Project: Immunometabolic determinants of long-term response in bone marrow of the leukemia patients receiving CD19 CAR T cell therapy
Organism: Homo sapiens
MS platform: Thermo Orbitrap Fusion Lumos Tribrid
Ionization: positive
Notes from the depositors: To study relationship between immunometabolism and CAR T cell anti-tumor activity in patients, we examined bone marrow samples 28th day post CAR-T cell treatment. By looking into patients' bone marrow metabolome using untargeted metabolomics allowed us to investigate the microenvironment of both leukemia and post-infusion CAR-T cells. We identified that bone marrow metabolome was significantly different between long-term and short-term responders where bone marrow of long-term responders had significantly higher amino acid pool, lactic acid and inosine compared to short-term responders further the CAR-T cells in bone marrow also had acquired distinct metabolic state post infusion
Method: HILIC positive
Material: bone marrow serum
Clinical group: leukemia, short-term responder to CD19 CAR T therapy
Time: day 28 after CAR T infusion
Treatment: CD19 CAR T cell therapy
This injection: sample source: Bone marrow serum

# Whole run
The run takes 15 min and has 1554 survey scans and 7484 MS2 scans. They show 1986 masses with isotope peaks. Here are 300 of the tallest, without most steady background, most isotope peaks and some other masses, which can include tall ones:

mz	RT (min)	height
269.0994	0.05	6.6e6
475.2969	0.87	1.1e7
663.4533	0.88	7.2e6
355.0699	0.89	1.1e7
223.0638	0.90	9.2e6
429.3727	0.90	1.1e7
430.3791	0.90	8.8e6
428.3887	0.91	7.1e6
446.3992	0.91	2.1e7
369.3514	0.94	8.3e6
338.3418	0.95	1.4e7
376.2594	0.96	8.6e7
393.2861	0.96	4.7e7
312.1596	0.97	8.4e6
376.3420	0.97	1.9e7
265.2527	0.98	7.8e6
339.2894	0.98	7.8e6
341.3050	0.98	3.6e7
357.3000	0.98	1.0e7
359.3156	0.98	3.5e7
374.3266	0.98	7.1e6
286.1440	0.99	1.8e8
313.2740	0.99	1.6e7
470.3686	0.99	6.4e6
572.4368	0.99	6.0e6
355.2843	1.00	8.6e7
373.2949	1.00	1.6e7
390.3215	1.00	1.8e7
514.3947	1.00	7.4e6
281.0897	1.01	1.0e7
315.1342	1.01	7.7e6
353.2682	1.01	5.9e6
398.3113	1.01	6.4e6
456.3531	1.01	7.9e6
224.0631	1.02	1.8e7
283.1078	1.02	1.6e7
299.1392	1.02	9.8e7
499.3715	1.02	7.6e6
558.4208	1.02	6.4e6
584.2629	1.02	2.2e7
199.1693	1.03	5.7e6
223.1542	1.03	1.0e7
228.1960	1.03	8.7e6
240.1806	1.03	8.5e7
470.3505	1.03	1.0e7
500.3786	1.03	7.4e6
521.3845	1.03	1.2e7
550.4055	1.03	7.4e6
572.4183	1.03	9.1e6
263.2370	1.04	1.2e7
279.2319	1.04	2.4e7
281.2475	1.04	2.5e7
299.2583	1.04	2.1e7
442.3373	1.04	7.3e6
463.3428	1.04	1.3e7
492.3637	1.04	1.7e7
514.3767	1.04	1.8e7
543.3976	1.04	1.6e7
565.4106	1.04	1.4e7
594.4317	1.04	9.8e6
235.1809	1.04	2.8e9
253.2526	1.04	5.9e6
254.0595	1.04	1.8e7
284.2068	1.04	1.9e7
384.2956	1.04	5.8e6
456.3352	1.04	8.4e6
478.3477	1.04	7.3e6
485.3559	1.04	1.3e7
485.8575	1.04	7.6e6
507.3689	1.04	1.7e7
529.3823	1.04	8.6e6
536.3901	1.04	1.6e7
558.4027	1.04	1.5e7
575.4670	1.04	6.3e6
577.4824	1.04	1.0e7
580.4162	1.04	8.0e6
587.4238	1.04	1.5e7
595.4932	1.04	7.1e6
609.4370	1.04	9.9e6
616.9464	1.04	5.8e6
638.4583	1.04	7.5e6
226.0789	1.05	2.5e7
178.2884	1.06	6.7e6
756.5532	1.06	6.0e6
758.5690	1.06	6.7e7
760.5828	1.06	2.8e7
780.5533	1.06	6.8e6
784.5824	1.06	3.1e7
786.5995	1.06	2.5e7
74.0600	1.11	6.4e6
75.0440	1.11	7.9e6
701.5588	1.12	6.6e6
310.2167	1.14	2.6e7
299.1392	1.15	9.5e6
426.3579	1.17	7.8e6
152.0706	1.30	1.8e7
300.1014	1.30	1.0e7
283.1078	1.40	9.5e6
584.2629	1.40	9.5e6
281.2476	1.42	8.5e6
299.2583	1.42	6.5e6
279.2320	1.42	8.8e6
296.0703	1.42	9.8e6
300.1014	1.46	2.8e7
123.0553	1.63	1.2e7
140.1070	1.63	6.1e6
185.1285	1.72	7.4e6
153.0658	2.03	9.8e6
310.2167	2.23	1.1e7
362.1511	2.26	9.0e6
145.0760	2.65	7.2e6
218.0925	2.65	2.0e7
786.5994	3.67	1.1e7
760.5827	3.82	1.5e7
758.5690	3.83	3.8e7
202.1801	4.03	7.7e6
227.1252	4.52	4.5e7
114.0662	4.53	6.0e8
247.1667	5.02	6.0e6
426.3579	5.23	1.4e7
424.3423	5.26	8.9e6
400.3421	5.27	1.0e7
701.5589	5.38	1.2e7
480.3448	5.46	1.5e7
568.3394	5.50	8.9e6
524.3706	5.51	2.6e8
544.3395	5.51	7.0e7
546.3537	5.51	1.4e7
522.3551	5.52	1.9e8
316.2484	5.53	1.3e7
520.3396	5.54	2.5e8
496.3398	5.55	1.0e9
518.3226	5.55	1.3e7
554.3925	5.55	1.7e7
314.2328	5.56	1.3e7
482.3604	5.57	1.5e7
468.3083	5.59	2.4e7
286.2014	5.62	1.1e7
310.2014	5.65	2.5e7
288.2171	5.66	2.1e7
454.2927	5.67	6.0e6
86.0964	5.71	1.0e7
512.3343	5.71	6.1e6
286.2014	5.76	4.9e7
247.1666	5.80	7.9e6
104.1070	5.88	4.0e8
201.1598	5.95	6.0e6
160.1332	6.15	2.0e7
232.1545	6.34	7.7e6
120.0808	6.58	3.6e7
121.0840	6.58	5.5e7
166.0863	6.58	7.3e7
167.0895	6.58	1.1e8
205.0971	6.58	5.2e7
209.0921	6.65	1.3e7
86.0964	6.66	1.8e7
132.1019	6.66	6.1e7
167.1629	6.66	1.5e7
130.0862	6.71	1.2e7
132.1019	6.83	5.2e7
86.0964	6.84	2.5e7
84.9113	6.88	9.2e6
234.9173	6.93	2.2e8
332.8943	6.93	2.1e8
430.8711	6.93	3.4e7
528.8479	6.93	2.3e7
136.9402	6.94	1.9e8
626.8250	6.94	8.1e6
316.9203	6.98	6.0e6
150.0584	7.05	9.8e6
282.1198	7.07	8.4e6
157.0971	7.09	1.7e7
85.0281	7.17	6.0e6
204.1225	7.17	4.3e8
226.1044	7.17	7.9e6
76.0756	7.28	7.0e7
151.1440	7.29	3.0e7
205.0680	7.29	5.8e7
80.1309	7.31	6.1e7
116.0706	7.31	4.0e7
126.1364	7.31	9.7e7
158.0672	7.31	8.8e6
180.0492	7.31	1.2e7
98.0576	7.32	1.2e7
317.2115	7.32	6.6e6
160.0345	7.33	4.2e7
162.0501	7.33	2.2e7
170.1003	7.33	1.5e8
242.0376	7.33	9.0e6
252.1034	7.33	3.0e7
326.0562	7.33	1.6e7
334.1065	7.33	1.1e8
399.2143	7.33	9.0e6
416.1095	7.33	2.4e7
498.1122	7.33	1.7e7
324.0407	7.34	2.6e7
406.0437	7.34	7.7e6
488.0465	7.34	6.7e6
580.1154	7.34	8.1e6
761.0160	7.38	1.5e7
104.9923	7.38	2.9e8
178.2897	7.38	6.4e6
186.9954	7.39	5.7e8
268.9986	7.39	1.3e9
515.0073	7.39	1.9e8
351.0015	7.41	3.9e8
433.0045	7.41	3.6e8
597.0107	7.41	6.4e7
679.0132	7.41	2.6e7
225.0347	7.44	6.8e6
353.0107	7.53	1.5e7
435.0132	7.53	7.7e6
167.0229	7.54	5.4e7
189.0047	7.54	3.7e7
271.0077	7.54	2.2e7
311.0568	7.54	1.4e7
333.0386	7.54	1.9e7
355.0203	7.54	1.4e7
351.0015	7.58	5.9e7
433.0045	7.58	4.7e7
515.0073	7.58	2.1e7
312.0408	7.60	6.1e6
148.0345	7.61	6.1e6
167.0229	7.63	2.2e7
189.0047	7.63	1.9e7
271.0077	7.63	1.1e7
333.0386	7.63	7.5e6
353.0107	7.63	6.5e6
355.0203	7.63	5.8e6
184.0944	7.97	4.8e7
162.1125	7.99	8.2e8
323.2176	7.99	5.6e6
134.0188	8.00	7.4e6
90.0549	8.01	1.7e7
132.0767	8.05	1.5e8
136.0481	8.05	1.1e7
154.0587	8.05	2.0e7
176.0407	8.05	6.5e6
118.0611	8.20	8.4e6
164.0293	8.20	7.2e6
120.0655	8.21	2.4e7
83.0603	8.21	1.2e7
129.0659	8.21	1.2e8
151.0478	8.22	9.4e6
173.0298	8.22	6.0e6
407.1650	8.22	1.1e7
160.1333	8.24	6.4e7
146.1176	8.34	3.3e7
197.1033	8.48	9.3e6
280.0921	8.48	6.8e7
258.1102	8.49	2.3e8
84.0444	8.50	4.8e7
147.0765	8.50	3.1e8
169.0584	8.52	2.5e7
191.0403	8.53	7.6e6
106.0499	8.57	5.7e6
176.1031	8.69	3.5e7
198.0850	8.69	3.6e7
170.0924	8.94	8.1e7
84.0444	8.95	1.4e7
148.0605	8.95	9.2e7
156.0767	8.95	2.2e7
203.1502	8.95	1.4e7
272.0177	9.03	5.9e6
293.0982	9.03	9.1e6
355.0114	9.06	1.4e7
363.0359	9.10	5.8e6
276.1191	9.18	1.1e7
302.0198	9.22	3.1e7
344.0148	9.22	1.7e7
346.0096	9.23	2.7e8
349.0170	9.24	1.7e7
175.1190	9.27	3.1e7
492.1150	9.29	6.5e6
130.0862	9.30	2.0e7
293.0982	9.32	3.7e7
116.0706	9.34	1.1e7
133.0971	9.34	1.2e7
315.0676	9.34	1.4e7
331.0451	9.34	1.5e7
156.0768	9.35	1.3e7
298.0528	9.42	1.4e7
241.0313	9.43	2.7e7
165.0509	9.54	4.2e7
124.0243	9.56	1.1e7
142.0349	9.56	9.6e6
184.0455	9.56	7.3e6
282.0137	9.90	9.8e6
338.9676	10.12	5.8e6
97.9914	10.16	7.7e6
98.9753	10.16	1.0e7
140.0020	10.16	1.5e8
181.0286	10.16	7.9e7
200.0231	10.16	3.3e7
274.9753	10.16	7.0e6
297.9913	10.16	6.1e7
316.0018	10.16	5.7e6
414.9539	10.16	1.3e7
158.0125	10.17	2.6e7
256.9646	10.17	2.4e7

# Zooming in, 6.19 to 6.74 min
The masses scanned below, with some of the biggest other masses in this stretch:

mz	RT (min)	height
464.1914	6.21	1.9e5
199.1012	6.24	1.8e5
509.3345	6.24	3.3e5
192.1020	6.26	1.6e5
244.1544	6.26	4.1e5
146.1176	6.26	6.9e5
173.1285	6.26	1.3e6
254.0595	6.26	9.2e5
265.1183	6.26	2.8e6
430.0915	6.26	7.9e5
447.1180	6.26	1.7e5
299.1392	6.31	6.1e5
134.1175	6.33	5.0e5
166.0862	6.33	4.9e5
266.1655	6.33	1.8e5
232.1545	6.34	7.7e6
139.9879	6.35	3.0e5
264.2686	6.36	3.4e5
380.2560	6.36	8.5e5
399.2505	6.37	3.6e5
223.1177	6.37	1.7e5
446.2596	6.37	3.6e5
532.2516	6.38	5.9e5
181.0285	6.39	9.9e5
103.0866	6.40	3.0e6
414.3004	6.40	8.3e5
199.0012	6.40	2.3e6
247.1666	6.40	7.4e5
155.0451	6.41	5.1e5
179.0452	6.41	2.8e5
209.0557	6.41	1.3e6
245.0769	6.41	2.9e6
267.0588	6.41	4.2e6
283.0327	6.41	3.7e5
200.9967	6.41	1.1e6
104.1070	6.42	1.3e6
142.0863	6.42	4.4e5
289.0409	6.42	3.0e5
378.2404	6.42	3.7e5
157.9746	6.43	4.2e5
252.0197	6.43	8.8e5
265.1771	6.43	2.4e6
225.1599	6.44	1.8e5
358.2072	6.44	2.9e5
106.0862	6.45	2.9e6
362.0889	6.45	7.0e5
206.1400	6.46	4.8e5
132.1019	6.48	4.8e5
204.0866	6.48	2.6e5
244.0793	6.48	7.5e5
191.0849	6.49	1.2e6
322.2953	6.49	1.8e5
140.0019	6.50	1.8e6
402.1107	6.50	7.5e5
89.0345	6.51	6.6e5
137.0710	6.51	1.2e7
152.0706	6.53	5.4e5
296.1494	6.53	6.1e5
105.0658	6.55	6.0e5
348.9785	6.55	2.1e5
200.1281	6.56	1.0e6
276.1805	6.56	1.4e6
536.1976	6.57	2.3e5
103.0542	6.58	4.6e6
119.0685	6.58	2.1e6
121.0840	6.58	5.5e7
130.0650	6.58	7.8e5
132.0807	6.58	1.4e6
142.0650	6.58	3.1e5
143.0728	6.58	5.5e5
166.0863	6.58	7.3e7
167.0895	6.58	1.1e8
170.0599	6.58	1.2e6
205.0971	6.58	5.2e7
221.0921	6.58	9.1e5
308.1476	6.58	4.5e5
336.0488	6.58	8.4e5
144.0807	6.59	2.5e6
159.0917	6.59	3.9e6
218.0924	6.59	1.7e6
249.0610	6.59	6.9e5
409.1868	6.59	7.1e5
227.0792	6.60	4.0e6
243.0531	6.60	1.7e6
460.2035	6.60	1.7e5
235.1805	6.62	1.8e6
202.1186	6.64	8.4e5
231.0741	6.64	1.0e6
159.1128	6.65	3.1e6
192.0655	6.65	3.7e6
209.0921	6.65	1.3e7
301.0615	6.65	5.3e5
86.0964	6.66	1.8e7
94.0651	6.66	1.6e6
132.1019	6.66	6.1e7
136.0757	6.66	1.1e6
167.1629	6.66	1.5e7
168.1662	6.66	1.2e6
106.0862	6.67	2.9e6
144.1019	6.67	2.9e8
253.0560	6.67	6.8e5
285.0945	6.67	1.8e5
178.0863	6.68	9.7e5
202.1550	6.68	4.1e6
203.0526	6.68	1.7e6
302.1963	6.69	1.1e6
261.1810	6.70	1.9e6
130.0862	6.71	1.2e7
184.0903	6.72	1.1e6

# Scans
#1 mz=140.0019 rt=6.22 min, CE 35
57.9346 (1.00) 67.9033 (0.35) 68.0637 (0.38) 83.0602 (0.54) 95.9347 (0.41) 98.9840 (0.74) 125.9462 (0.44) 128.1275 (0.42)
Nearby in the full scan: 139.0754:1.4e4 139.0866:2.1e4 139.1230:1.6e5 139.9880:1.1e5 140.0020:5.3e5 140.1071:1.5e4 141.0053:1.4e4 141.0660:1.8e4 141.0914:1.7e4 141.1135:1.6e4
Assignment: Likely inorganic or metal-containing ion. (p = 0.65)

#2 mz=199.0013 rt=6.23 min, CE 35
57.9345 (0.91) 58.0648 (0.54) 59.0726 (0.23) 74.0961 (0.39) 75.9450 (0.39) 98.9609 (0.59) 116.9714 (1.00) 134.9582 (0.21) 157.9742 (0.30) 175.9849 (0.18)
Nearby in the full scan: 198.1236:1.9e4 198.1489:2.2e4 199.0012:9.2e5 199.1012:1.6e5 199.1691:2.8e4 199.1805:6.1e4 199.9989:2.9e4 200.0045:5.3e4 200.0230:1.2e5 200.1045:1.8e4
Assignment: Likely inorganic or metal-containing ion. (p = 0.80)

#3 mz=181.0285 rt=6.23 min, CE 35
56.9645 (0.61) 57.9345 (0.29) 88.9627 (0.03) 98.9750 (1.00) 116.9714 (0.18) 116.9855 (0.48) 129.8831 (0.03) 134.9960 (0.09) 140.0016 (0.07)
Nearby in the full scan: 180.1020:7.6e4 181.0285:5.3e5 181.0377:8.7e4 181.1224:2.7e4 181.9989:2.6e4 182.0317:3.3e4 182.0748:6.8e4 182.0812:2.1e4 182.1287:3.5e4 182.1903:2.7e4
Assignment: Likely inorganic or metal-containing ion. (p = 0.80)

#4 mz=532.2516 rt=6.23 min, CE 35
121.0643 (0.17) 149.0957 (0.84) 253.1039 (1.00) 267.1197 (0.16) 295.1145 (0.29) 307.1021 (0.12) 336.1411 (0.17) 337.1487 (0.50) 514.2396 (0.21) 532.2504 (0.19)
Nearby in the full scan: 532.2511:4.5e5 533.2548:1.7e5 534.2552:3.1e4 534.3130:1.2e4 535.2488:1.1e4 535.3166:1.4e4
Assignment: Losses from the precursor: H2O to 514.2396. Ranked ion formulas (unconfirmed): C26H39NNaO9+, score 0.81. Top candidate: [M+Na]+ of C26H39NO9. Under C26H39NNaO9+: peaks explained: 514.2396 C26H37NNaO8+, 337.1487 C14H25O9+, 336.1411 C15H23NNaO6+, 307.1021 C12H19O9+, 295.1145 C13H20NaO6+, 267.1197 C12H20NaO5+, 253.1039 C11H18NaO5+, 149.0957 C10H13O+, 121.0643 C8H9O+. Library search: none.

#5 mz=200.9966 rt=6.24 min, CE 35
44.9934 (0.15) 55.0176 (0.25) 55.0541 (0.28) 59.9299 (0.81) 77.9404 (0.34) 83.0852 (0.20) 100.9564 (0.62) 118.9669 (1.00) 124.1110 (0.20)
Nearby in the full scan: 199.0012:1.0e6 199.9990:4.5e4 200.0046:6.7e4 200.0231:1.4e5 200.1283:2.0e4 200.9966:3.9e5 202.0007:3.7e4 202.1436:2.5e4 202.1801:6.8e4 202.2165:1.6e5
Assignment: Likely inorganic or metal-containing ion. (p = 0.80)

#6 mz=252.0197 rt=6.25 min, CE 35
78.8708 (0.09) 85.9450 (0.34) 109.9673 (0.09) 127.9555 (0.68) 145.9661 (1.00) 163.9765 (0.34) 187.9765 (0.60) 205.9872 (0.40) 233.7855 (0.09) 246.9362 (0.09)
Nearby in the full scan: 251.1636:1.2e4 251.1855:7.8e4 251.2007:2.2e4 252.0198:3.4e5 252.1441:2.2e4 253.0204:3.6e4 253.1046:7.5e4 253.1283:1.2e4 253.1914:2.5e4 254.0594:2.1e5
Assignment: Likely inorganic or metal-containing ion. (p = 0.80)

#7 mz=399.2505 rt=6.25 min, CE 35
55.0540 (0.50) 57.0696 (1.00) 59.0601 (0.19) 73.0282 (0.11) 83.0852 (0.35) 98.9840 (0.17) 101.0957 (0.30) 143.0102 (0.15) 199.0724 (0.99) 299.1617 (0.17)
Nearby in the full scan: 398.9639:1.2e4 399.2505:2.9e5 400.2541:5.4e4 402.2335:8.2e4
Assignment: [M+H]+ of C18H39O7P: Tri(butoxyethyl)phosphate, CCCCOCCOP(=O)(OCCOCCCC)OCCOCCCC, or an isomer much like it. (p = 0.94).
Assigned peaks:
55.0540 C4H7+
57.0696 C4H9+
73.0282 C3H5O2+
83.0852 C6H11+
98.9840 H4O4P+
101.0957 C6H13O+
143.0102 C2H8O5P+
199.0724 C6H16O5P+
299.1617 C12H28O6P+
Ranked candidates for C18H39O7P [M+H]+:
Tri(butoxyethyl)phosphate, CCCCOCCOP(=O)(OCCOCCCC)OCCOCCCC: 0.47
something else: 0.53

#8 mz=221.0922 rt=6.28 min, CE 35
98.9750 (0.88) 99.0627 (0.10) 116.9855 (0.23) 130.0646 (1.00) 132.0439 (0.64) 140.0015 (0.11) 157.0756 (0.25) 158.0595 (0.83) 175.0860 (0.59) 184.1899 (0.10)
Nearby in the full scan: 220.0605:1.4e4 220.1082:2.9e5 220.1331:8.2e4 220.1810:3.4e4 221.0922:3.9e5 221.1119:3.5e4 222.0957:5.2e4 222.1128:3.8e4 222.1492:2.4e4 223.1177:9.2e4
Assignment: Likely formula C11H12N2O3 ([M+H]+, ion C11H13N2O3+). (p = 0.97).
Assigned peaks:
130.0646 C9H8N+ (C2H5NO3 lost)
132.0439 C8H6NO+ (C3H7NO2 lost)
157.0756 C10H9N2+ (CH2O2 + H2O lost)
158.0595 C10H8NO+ (CH5NO2 lost)
175.0860 C10H11N2O+ (CH2O2 lost)
Ranked candidates for C11H12N2O3 [M+H]+:
Oxindolylalanine, NC(CC1C(=O)Nc2ccccc21)C(=O)O: 0.48
O=C(O)C1CC2c3ccccc3NOC2N1: 0.08
O=C(O)C1CC2(O)c3ccccc3NC2N1: 0.03
something else: 0.41

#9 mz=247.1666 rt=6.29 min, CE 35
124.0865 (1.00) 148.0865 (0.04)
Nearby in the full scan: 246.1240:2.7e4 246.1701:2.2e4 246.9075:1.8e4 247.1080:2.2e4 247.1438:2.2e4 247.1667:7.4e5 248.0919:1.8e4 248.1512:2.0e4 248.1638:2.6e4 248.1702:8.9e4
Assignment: Tentative composition C12H19N6+. (p = 0.74).
Assigned peaks:
124.0865 C6H10N3+
148.0865 C8H10N3+ (C4H9N3 lost)

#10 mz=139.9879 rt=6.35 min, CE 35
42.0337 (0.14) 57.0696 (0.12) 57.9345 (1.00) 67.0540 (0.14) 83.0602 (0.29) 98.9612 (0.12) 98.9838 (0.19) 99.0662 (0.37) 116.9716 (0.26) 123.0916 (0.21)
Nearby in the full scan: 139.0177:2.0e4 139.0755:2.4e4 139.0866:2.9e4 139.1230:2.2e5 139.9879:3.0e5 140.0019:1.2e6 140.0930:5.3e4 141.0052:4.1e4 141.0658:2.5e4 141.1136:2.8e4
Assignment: Likely inorganic or metal-containing ion. (p = 0.80) The spectrum may be mixed.

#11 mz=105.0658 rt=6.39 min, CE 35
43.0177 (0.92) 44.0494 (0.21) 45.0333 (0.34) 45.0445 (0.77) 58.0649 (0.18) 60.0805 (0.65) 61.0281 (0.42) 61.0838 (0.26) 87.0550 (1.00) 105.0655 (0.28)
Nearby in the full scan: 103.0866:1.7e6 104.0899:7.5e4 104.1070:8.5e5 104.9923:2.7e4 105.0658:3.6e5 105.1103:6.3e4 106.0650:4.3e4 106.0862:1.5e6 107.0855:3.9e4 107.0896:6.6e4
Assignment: Tentative composition C3H9N2O2+. The call may need more than this one scan. (p = 0.84).
Assigned peaks:
43.0177 C2H3O+ (CH6N2O lost)
44.0494 C2H6N+ (CH3NO2 lost)
45.0333 C2H5O+ (CH4N2O lost)
61.0281 C2H5O2+ (CH4N2 lost)
87.0550 C3H7N2O+ (H2O lost)
105.0655 C3H9N2O2+ precursor
Ranked candidates for C3H8N2O2 [M+H]+:
3-hydrazinylpropanoic acid, NNCCC(=O)O: 0.05
CN=NC(C)(O)O (in silico): 0.05
something else: 0.90

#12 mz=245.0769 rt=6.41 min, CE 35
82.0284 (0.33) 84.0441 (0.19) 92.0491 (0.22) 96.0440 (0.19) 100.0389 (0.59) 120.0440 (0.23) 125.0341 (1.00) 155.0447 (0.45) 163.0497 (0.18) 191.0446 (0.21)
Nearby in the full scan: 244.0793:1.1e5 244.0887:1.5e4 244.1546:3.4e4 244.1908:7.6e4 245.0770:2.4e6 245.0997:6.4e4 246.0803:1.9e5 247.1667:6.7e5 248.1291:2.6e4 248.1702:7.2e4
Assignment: Tentative: Pseudouridine (C9H12N2O6, [M+H]+), O=c1[nH]cc(C2OC(CO)C(O)C2O)c(=O)[nH]1, or a close isomer.
Assigned peaks:
82.0284 C4H4NO+
84.0441 C4H6NO+
92.0491 C6H6N+
96.0440 C5H6NO+
120.0440 C7H6NO+
125.0341 C5H5N2O2+
155.0447 C6H7N2O3+ (C3H6O3 lost)
163.0497 C8H7N2O2+
191.0446 C9H7N2O3+ (3 H2O lost)

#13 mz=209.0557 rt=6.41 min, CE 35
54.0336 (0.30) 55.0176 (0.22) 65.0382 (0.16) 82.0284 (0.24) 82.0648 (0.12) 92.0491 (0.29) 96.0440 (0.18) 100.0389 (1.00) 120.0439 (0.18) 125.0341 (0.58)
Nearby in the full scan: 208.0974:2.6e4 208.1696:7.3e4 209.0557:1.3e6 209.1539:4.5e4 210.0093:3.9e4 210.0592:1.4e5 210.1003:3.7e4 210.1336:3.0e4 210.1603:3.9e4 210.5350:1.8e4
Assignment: Appears at about the same time as scan 12, and the two masses fit one molecule, C9H12N2O6, as [M+H]+ there and [M+H-2H2O]+ here. So this ion is probably C9H9N2O4+.
Assigned peaks:
54.0336 C3H4N+
55.0176 C3H3O+
65.0382 C5H5+
82.0284 C4H4NO+
92.0491 C6H6N+
96.0440 C5H6NO+
100.0389 C4H6NO2+
120.0439 C7H6NO+ (C2H3NO3 lost)
125.0341 C5H5N2O2+ (C4H4O2 lost)

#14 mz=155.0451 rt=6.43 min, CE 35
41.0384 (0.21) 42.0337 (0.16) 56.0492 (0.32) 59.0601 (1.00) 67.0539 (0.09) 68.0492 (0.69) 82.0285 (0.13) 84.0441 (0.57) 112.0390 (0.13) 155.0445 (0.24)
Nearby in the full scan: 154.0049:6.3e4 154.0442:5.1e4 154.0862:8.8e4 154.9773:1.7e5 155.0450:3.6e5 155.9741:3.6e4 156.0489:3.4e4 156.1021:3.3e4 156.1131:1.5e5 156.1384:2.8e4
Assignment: Elutes with scan 12, which has this ion among its fragments, so it may be a piece broken off in the ion source. Without that clue: The ion is C6H7N2O3+. (p = 0.95).
Assigned peaks:
41.0384 C3H5+
42.0337 C2H4N+
56.0492 C3H6N+ (C3HNO3 lost)
67.0539 C5H7+ (CN2O3 lost)
68.0492 C4H6N+ (C2HNO3 lost)
82.0285 C4H4NO+ (C2H3NO2 lost)
84.0441 C4H6NO+ (C2HNO2 lost)
112.0390 C5H6NO2+ (HNCO lost)
155.0445 C6H7N2O3+ precursor

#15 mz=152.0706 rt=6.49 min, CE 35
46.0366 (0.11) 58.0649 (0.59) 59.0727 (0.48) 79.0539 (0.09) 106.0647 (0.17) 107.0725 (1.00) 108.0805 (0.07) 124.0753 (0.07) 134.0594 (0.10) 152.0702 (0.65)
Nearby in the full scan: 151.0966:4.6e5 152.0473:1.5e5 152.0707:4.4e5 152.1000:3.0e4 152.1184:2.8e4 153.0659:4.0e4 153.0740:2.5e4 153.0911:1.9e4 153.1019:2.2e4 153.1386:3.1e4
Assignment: The ion is C8H10NO2+.

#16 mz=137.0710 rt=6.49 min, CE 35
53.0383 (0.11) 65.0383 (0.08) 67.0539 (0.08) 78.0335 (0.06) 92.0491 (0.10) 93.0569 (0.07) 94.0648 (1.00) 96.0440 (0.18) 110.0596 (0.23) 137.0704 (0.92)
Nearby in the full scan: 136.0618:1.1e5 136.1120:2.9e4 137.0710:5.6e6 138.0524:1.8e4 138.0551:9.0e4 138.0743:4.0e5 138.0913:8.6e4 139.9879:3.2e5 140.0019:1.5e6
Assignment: Putatively 1-Methylnicotinamide (C7H9N2O, [M]+): C[n+]1cccc(C(N)=O)c1.
Assigned peaks:
53.0383 C4H5+ (C3H4N2O lost)
65.0383 C5H5+ (C2H4N2O lost)
67.0539 C5H7+ (C2H2N2O lost)
78.0335 C5H4N+ (C2H5NO lost)
92.0491 C6H6N+ (CH3NO lost)
94.0648 C6H8N+ (HNCO lost)
96.0440 C5H6NO+ (C2H3N lost)
110.0596 C6H8NO+ (HCN lost)
137.0704 C7H9N2O+ precursor

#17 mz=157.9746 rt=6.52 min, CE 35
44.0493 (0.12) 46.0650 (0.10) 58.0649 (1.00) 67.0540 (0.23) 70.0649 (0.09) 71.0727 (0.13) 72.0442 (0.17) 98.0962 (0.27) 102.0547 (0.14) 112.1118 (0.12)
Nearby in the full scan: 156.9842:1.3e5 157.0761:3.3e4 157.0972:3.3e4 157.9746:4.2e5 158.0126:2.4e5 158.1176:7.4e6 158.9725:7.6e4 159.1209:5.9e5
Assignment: No confident formula. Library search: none. The spectrum may be mixed.

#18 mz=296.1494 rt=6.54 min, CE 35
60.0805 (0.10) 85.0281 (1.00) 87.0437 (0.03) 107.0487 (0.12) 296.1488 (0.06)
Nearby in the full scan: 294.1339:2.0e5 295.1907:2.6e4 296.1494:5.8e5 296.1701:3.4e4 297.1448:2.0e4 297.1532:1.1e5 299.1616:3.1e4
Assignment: The ion is C15H22NO5+. (p = 1.00). Likely class: Fatty Acyls.
Assigned peaks:
60.0805 C3H10N+
85.0281 C4H5O2+
107.0487 C7H7O+
296.1488 C15H22NO5+ precursor

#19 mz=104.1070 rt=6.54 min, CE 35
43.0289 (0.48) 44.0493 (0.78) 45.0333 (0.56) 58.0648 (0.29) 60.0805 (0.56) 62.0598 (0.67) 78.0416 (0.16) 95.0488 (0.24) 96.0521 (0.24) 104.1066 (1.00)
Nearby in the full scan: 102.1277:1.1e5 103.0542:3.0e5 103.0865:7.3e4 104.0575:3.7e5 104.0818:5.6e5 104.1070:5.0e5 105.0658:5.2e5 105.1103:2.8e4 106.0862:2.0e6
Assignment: Tentatively Choline, C[N+](C)(C)CCO (C5H14NO, [M]+). (p = 0.67) Likely class: Organonitrogen compounds. The spectrum may be mixed.
Assigned peaks:
44.0493 C2H6N+ (C3H8O lost)
45.0333 C2H5O+ (C3H9N lost)
58.0648 C3H8N+ (C2H6O lost)
60.0805 C3H10N+ (C2H4O lost)
62.0598 C2H8NO+ (C3H6 lost)
104.1066 C5H14NO+ precursor
Ranked candidates for C5H14NO [M]+:
Choline, C[N+](C)(C)CCO: 0.67
something else: 0.33

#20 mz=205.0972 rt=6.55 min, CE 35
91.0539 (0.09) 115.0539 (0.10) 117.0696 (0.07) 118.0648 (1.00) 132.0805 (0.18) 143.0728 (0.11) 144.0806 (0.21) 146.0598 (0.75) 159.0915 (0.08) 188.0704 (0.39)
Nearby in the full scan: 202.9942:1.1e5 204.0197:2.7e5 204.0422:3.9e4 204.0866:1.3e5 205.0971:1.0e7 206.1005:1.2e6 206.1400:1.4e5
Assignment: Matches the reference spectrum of Tryptophan. Formula C11H12N2O2, ion [M+H]+, structure NC(Cc1c[nH]c2ccccc12)C(=O)O.
Assigned peaks:
91.0539 C7H7+
115.0539 C9H7+ (C2H6N2O2 lost)
117.0696 C9H9+ (C2H4N2O2 lost)
118.0648 C8H8N+ (C3H5NO2 lost)
132.0805 C9H10N+ (C2H3NO2 lost)
143.0728 C10H9N+•
144.0806 C10H10N+ (CH3NO2 lost)
146.0598 C9H8NO+ (C2H5NO lost)
159.0915 C10H11N2+ tryptophan immonium
188.0704 C11H10NO2+ (NH3 lost)

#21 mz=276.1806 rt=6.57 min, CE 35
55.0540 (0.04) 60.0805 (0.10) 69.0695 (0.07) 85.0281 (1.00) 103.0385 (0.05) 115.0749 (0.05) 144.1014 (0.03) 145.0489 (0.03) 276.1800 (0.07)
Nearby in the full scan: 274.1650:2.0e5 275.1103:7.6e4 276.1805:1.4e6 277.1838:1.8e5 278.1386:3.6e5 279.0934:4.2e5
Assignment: [M+H]+ of CAR 6:0;O, C13H25NO5 (rule-based lipid annotation).
Assigned peaks:
60.0805 C3H10N+
69.0695 C5H9+
85.0281 C4H5O2+
103.0385 C4H7O3+
115.0749 C6H11O2+
276.1800 C13H26NO5+ precursor

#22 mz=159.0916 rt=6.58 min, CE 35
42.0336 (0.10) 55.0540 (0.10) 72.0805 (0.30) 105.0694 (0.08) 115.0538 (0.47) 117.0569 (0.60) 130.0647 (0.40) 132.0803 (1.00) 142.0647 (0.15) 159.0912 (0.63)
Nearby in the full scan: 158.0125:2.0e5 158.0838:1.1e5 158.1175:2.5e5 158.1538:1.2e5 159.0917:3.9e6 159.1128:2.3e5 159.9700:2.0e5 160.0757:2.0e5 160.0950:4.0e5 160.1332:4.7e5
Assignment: Likely formula C10H10N2 ([M+H]+, ion C10H11N2+). (p = 0.99).
Assigned peaks:
42.0336 C2H4N+
55.0540 C4H7+
105.0694 C8H9+ (C2H2N2 lost)
115.0538 C9H7+ (CH4N2 lost)
117.0569 C8H7N+•
130.0647 C9H8N+ (CH3N lost)
132.0803 C9H10N+ (HCN lost)
142.0647 C10H8N+ (NH3 lost)
159.0912 C10H11N2+ precursor
Ranked candidates for C10H10N2 [M+H]+:
4-phenyl-1H-pyrrol-3-amine, Nc1c[nH]cc1-c1ccccc1: 0.21
3-(aziridin-2-yl)-1H-indole, c1ccc2c(C3CN3)c[nH]c2c1: 0.05
something else: 0.74

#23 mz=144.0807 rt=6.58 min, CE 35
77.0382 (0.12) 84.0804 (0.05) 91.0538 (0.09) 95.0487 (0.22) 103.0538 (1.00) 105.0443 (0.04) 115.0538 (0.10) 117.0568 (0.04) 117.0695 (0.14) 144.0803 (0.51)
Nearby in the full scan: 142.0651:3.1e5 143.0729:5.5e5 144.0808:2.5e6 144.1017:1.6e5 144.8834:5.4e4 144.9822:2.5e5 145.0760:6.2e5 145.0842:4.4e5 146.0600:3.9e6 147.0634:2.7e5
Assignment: Appears at about the same time as scan 20, whose fragments include this mass, so it may be a piece formed before the scan. Going by this scan only: The ion is C10H10N+. May be an in-source fragment. (p = 1.00).
Assigned peaks:
77.0382 C6H5+ (C4H5N lost)
91.0538 C7H7+ (C3H3N lost)
103.0538 C8H7+ (C2H3N lost)
115.0538 C9H7+ (CH3N lost)
117.0695 C9H9+ (HCN lost)
144.0803 C10H10N+ precursor

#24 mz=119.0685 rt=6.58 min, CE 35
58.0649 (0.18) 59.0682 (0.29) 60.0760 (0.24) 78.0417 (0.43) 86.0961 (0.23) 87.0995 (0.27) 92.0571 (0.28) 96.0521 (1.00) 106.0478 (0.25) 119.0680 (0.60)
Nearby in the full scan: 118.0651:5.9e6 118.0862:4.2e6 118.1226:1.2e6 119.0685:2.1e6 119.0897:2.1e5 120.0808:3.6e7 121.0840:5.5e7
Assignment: The ion is C8H8N+. The selected precursor is its M+1 isotope peak.

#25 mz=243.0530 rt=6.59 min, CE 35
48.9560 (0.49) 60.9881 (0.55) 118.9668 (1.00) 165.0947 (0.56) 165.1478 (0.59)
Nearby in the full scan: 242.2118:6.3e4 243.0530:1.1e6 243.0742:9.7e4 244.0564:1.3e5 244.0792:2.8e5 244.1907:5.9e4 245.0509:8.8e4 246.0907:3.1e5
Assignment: Appears at about the same time as scan 20, and the two masses fit one molecule, C11H12N2O2, as [M+H]+ there and [M+K]+ here. That would make the ion C11H12KN2O2+.

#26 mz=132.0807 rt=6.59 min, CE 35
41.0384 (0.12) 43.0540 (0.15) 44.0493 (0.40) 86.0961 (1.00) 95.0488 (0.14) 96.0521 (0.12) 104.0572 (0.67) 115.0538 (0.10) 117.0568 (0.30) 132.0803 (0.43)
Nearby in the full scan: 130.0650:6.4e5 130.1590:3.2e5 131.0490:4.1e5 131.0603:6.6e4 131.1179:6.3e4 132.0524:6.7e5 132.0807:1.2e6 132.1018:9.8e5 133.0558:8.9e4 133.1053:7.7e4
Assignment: Appears at about the same time as scan 20, whose fragments include this mass, so it may be a piece broken off in the ion source. Going by this scan only: Tentative composition C9H10N+. Some main peaks are unassigned, so the spectrum may be mixed. The spectrum may be mixed.

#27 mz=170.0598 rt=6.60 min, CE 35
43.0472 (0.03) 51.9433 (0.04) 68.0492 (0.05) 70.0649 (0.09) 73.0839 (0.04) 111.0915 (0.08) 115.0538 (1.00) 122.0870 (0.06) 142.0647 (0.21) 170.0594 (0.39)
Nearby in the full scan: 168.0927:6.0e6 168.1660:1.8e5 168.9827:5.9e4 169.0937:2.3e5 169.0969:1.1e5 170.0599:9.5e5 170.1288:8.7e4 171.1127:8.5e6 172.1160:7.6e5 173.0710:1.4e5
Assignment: The ion is C11H8NO+. (p = 0.99).
Assigned peaks:
115.0538 C9H7+ (C2HNO lost)
142.0647 C10H8N+ (CO lost)
170.0594 C11H8NO+ precursor

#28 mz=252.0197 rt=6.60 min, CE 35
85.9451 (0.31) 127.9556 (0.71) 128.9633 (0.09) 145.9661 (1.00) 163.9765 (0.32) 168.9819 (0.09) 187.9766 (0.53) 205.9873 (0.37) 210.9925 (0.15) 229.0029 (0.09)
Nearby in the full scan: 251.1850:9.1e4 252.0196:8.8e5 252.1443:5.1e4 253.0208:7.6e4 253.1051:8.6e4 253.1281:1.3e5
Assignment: Likely inorganic or metal-containing ion. (p = 0.80)

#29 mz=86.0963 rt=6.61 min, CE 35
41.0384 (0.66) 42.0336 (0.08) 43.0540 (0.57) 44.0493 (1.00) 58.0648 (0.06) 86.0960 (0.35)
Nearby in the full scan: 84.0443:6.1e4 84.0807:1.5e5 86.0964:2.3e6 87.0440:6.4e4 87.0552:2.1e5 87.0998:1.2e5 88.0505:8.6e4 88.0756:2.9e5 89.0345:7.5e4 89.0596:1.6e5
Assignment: The ion is C5H12N+. May be an in-source fragment. (p = 1.00).
Assigned peaks:
41.0384 C3H5+ (C2H7N lost)
42.0336 C2H4N+ (C3H8 lost)
43.0540 C3H7+ (C2H5N lost)
44.0493 C2H6N+ (C3H6 lost)
58.0648 C3H8N+ (C2H4 lost)
86.0960 C5H12N+ precursor

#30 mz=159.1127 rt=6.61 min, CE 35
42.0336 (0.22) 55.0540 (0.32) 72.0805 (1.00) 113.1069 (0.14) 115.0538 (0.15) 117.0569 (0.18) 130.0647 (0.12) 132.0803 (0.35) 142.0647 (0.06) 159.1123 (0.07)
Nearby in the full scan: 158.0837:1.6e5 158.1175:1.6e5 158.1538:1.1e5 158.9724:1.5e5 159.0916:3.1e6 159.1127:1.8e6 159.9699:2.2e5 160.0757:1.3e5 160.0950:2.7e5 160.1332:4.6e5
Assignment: Likely formula C7H14N2O2 ([M+H]+, ion C7H15N2O2+). (p = 1.00).
Assigned peaks:
42.0336 C2H4N+
55.0540 C4H7+
72.0805 C4H10N+ (C3H5NO2 lost)
113.1069 C6H13N2+ (CH2O2 lost)
159.1123 C7H15N2O2+ precursor
Ranked candidates for C7H14N2O2 [M+H]+:
CC(N)=NC(C(=O)O)C(C)C (in silico): 0.20
something else: 0.80

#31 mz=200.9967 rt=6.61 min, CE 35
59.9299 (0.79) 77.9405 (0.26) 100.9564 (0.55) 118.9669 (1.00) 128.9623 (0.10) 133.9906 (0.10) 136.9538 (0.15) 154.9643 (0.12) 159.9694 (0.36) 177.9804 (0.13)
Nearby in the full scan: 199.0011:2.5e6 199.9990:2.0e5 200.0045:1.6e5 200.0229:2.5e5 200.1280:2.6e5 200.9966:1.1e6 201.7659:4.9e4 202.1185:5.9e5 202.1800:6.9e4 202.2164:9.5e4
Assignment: Likely inorganic or metal-containing ion. (p = 0.80)

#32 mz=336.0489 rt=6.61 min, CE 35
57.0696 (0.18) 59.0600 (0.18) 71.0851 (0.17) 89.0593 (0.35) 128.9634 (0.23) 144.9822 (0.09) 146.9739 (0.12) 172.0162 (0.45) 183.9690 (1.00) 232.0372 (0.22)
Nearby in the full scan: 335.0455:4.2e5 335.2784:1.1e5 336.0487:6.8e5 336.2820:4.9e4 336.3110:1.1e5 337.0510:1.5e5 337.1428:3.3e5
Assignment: Small ions: 89.0593 C4H9O2+, 71.0851 C5H11+, 59.0600 C2H7N2+, 57.0696 C4H9+. Often a marker: 89.0593 (polyethylene glycol unit); isomers are possible. No confident formula. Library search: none.

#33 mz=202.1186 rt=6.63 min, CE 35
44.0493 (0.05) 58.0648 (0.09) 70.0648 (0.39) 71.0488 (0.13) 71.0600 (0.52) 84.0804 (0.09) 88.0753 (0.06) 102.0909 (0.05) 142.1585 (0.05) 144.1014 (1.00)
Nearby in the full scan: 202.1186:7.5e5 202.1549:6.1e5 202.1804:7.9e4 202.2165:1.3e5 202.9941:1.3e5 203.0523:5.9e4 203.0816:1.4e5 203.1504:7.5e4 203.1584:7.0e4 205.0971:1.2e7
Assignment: Tentatively 2-Oxo-5-(3,3-dimethylguanidine-1-yl)pentanoic acid, CN(C)C(N)=NCCCC(=O)C(=O)O (C8H15N3O3, [M+H]+). (p = 0.65) The spectrum may be mixed.
Assigned peaks:
44.0493 C2H6N+
58.0648 C3H8N+
70.0648 C4H8N+
71.0488 C4H7O+
71.0600 C3H7N2+
84.0804 C5H10N+
88.0753 C4H10NO+
102.0909 C5H12NO+
144.1014 C7H14NO2+ (CH2N2O lost)
Ranked candidates for C8H15N3O3 [M+H]+:
2-Oxo-5-(3,3-dimethylguanidine-1-yl)pentanoic acid, CN(C)C(N)=NCCCC(=O)C(=O)O: 0.65
5-(3,3'-dimethylguanidino)-2-oxopentanoate, CN=C(NC)NCCCC(=O)C(=O)O: 0.05
something else: 0.30

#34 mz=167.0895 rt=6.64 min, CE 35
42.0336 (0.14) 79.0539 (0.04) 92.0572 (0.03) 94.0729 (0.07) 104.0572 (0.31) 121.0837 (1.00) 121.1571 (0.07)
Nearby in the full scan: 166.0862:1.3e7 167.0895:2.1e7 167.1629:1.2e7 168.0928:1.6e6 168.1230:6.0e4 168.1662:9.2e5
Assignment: The ion is C9H12NO2+. The selected precursor is its M+1 isotope peak.

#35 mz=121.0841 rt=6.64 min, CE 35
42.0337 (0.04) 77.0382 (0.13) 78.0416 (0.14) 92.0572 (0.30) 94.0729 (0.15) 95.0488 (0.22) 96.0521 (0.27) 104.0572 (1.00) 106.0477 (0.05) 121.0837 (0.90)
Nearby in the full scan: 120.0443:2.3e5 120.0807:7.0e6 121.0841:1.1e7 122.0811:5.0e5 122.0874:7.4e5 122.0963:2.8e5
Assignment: The ion is C8H10N+. The selected precursor is its M+1 isotope peak.

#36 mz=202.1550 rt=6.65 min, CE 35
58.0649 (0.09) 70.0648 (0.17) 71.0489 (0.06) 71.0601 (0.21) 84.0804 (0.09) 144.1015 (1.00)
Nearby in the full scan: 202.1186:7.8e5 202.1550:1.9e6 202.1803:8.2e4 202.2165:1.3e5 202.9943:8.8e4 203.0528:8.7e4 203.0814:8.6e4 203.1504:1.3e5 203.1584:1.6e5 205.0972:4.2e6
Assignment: Likely formula C9H19N3O2 ([M+H]+, ion C9H20N3O2+). (p = 0.82).
Assigned peaks:
58.0649 C3H8N+
70.0648 C4H8N+
71.0489 C4H7O+
71.0601 C3H7N2+
84.0804 C5H10N+
144.1015 C7H14NO2+ (C2H6N2 lost)

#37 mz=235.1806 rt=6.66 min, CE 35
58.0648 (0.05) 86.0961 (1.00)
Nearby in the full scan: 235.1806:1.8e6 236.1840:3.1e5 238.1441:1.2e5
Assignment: Likely formula C14H22N2O ([M+H]+, ion C14H23N2O+). (p = 0.99).
Assigned peaks:
58.0648 C3H8N+
86.0961 C5H12N+

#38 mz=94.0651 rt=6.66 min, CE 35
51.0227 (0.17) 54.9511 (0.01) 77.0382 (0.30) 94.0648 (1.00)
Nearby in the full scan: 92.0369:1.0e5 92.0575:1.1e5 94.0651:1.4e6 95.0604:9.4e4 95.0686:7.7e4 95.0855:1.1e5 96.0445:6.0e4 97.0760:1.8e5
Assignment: The ion is C6H8N+. (p = 1.00). Likely class: Benzene and substituted derivatives.
Assigned peaks:
51.0227 C4H3+ (C2H5N lost)
77.0382 C6H5+ (NH3 lost)
94.0648 C6H8N+ precursor

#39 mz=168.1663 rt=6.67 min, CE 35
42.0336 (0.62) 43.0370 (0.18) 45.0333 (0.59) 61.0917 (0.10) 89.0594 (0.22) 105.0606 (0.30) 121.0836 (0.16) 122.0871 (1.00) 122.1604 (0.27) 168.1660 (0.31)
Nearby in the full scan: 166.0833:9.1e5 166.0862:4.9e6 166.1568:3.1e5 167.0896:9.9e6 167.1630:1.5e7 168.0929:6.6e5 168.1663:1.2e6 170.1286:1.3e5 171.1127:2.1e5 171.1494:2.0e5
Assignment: Losses from the precursor: CH2O2 to 122.1604. No confident formula. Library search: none.

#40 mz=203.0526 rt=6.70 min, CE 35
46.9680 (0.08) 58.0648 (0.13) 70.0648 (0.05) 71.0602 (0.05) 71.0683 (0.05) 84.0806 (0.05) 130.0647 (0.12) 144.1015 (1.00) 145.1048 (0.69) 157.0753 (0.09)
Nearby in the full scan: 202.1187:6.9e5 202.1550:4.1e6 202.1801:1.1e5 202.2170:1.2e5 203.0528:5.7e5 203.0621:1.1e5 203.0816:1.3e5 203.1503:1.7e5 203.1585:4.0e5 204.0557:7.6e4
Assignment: Tentative composition C6H12NaO6+. The call may need more than this one scan. Some main peaks are unassigned, so the spectrum may be mixed. The spectrum may be mixed.

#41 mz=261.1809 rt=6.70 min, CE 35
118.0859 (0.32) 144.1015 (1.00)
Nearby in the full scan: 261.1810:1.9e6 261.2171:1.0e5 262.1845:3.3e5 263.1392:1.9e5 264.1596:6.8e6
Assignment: The ion is C12H25N2O4+. (p = 0.99).
Assigned peaks:
118.0859 C5H12NO2+
144.1015 C7H14NO2+

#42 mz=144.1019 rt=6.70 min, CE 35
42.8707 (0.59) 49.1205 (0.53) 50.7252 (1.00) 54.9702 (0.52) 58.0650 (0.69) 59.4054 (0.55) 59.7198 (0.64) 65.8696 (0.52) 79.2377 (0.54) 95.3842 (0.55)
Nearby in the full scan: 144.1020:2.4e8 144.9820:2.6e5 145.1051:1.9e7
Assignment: The ion is C7H14NO2+. Some main peaks are unassigned, so the spectrum may be mixed.

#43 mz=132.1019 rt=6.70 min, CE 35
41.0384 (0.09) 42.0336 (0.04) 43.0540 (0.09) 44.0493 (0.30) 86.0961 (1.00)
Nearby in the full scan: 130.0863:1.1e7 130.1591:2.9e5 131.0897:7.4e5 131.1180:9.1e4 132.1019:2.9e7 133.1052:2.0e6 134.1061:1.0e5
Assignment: [M+H]+ of C6H13NO2; probably Leucine, CC(C)CC(N)C(=O)O or a near isomer. (p = 0.78).
Assigned peaks:
41.0384 C3H5+ (C3H9NO2 lost)
43.0540 C3H7+ (C3H7NO2 lost)
44.0493 C2H6N+ (C4H8O2 lost)
86.0961 C5H12N+ (CH2O2 lost)
Ranked candidates for C6H13NO2 [M+H]+:
Leucine, CC(C)CC(N)C(=O)O: 0.41
something else: 0.59

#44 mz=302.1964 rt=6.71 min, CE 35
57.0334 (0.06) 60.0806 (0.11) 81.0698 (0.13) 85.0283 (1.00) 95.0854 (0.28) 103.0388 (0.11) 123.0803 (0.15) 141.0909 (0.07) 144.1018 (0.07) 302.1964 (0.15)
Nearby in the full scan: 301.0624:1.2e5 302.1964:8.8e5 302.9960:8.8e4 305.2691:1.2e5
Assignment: Fragments are those of a acylcarnitine. Mass fits CAR 8:1;O, C15H27NO5, as [M+H]+.
Assigned peaks:
57.0334 C3H5O+
60.0806 C3H10N+
81.0698 C6H9+
85.0283 C4H5O2+
95.0854 C7H11+
103.0388 C4H7O3+
123.0803 C8H11O+
141.0909 C8H13O2+
144.1018 C7H14NO2+
302.1964 C15H28NO5+ precursor

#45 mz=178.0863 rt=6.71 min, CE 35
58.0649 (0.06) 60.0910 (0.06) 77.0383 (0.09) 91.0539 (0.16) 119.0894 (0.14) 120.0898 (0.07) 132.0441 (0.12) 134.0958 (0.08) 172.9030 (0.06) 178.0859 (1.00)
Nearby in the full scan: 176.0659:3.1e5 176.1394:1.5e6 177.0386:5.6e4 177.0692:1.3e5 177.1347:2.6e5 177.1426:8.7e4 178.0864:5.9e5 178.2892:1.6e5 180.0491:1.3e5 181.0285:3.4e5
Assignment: The ion is C10H12NO2+. (p = 0.91).
Assigned peaks:
58.0649 C3H8N+
77.0383 C6H5+
91.0539 C7H7+ (C3H5NO2 lost)
132.0441 C8H6NO+ (C2H6O lost)
134.0958 C9H12N+ (CO2 lost)
178.0859 C10H12NO2+ precursor

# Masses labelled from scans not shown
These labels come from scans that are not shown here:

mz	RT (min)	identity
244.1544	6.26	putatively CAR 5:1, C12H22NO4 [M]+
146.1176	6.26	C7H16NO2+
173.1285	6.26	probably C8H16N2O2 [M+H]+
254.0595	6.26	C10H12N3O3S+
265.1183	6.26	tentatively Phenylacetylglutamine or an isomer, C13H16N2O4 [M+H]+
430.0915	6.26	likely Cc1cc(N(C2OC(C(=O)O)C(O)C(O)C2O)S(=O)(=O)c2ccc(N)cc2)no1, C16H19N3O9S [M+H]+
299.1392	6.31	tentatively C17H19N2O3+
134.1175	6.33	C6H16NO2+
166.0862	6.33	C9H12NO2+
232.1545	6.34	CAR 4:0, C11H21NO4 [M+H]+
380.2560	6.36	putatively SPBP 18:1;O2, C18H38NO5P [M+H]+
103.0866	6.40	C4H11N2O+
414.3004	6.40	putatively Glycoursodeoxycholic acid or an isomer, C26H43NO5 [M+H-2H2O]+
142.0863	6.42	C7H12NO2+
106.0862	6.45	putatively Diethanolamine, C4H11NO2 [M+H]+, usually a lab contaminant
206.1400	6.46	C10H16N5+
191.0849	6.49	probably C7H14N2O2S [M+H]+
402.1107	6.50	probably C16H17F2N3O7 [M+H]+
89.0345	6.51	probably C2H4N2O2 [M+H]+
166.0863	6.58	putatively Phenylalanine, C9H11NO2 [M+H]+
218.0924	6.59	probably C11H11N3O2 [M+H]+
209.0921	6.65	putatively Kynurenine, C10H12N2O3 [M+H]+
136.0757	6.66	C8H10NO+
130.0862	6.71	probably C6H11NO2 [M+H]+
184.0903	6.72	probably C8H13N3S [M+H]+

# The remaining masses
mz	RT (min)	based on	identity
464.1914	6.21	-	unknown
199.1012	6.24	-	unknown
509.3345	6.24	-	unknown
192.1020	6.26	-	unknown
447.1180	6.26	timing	probably [M+NH4]+ of the molecule that gives 430.0915 (C16H19N3O9S)
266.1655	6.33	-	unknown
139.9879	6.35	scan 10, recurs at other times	probably an inorganic or metal-containing ion (perhaps background, or a peak's tail)
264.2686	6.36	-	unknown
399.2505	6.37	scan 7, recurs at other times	Tri(butoxyethyl)phosphate or an isomer, C18H39O7P [M+H]+, usually a lab contaminant (perhaps background, or a peak's tail)
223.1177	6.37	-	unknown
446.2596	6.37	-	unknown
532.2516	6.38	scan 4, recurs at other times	unknown (perhaps background, or a peak's tail)
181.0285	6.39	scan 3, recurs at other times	probably an inorganic or metal-containing ion (perhaps background, or a peak's tail)
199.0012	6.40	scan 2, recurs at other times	probably an inorganic or metal-containing ion (perhaps background, or a peak's tail)
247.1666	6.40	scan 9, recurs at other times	tentatively C12H19N6+ (perhaps background, or a peak's tail)
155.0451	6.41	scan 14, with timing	C6H7N2O3+, probably an in-source fragment of the molecule that gives 245.0769 (tentatively Pseudouridine or an isomer)
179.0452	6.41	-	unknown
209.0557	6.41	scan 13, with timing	probably [M+H-2H2O]+ of the molecule that gives 245.0769 (tentatively Pseudouridine or an isomer)
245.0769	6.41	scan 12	tentatively Pseudouridine or an isomer, C9H12N2O6 [M+H]+
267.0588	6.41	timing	probably [M+Na]+ of the molecule that gives 245.0769 (tentatively Pseudouridine or an isomer)
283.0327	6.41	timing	probably [M+K]+ of the molecule that gives 245.0769 (tentatively Pseudouridine or an isomer)
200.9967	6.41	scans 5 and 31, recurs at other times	probably an inorganic or metal-containing ion (perhaps background, or a peak's tail)
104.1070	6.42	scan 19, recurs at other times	tentatively Choline, C5H14NO [M]+ (the spectrum may be mixed) (perhaps background, or a peak's tail)
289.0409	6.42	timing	probably [M+2Na-H]+ of the molecule that gives 245.0769 (tentatively Pseudouridine or an isomer)
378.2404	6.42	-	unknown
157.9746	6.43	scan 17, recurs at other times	unknown (perhaps background, or a peak's tail)
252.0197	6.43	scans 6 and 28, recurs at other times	probably an inorganic or metal-containing ion (perhaps background, or a peak's tail)
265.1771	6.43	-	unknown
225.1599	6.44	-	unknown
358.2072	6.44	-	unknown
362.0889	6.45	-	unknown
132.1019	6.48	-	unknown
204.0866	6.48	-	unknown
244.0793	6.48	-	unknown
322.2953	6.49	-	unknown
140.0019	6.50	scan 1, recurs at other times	probably an inorganic or metal-containing ion (perhaps background, or a peak's tail)
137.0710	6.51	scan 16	putatively 1-Methylnicotinamide, C7H9N2O [M]+
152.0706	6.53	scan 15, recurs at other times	probably C8H10NO2+ (perhaps background, or a peak's tail)
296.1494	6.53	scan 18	C15H22NO5+
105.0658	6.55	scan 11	tentatively C3H9N2O2+
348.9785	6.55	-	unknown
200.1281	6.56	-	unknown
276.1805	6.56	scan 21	CAR 6:0;O, C13H25NO5 [M+H]+
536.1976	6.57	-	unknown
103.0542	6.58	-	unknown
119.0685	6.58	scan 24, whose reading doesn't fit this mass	unknown
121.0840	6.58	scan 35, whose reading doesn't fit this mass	unknown
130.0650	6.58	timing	probably an in-source fragment of the molecule that gives 159.0917 (C10H10N2)
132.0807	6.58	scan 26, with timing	C9H10N+, probably an in-source fragment of the molecule that gives 205.0971 (putatively Tryptophan)
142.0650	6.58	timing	probably [M+H-NH3]+ of the molecule that gives 159.0917 (C10H10N2)
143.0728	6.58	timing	probably an in-source fragment of the molecule that gives 205.0971 (putatively Tryptophan)
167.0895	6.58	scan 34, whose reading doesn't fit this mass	unknown
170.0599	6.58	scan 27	C11H8NO+
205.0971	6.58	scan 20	putatively Tryptophan, C11H12N2O2 [M+H]+
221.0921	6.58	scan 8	probably C11H12N2O3 [M+H]+
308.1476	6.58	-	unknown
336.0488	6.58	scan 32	unknown
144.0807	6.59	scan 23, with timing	C10H10N+, probably an in-source fragment of the molecule that gives 205.0971 (putatively Tryptophan)
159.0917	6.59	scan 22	probably C10H10N2 [M+H]+
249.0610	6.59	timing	probably [M+2Na-H]+ of the molecule that gives 205.0971 (putatively Tryptophan)
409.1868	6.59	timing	probably [2M+H]+ of the molecule that gives 205.0971 (putatively Tryptophan)
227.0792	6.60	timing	probably [M+Na]+ of the molecule that gives 205.0971 (putatively Tryptophan)
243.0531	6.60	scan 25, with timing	probably [M+K]+ of the molecule that gives 205.0971 (putatively Tryptophan)
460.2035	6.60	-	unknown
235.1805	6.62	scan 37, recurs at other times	probably C14H22N2O [M+H]+ (perhaps background, or a peak's tail)
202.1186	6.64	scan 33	tentatively 2-Oxo-5-(3,3-dimethylguanidine-1-yl)pentanoic acid, C8H15N3O3 [M+H]+ (the spectrum may be mixed)
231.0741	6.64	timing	probably [M+Na]+ of the molecule that gives 209.0921 (putatively Kynurenine)
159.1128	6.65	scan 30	probably C7H14N2O2 [M+H]+
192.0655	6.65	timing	probably [M+H-NH3]+ of the molecule that gives 209.0921 (putatively Kynurenine)
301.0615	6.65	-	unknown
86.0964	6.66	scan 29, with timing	C5H12N+, probably an in-source fragment of the molecule that gives 132.1019 (likely Leucine or an isomer)
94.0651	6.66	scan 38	C6H8N+
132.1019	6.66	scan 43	likely Leucine or an isomer, C6H13NO2 [M+H]+
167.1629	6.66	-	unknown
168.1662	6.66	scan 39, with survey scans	probably an isotope peak of 167.1629
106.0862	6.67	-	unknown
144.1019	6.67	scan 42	probably C7H14NO2+ (the spectrum may be mixed)
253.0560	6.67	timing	probably [M+2Na-H]+ of the molecule that gives 209.0921 (putatively Kynurenine)
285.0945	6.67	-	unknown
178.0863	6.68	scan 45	C10H12NO2+
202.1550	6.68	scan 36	probably C9H19N3O2 [M+H]+
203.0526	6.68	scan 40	tentatively C6H12NaO6+ (the spectrum may be mixed)
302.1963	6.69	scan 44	CAR 8:1;O, C15H27NO5 [M+H]+
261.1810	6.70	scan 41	C12H25N2O4+

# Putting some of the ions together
- At 6.26 min, 2 masses probably come from one molecule, likely Cc1cc(N(C2OC(C(=O)O)C(O)C(O)C2O)S(=O)(=O)c2ccc(N)cc2)no1 (C16H19N3O9S): 430.0915 [M+H]+ and 447.1180 [M+NH4]+.
- At 6.41 min, 6 masses probably come from one molecule, tentatively Pseudouridine or an isomer (C9H12N2O6): 245.0769 [M+H]+, 267.0588 [M+Na]+, 283.0327 [M+K]+, 209.0557 [M+H-2H2O]+, 289.0409 [M+2Na-H]+ and 155.0451 fragment.
- At 6.58 min, 8 masses probably come from one molecule, putatively Tryptophan (C11H12N2O2): 205.0971 [M+H]+, 227.0792 [M+Na]+, 243.0531 [M+K]+, 249.0610 [M+2Na-H]+, 409.1868 [2M+H]+, 132.0807 fragment, 143.0728 fragment and 144.0807 fragment.
- At 6.59 min, 3 masses probably come from one molecule, C10H10N2: 159.0917 [M+H]+, 142.0650 [M+H-NH3]+ and 130.0650 fragment.
- At 6.65 min, 4 masses probably come from one molecule, putatively Kynurenine (C10H12N2O3): 209.0921 [M+H]+, 231.0741 [M+Na]+, 253.0560 [M+2Na-H]+ and 192.0655 [M+H-NH3]+.
- At 6.66 min, 2 masses probably come from one molecule, likely Leucine or an isomer (C6H13NO2): 132.1019 [M+H]+ and 86.0964 fragment.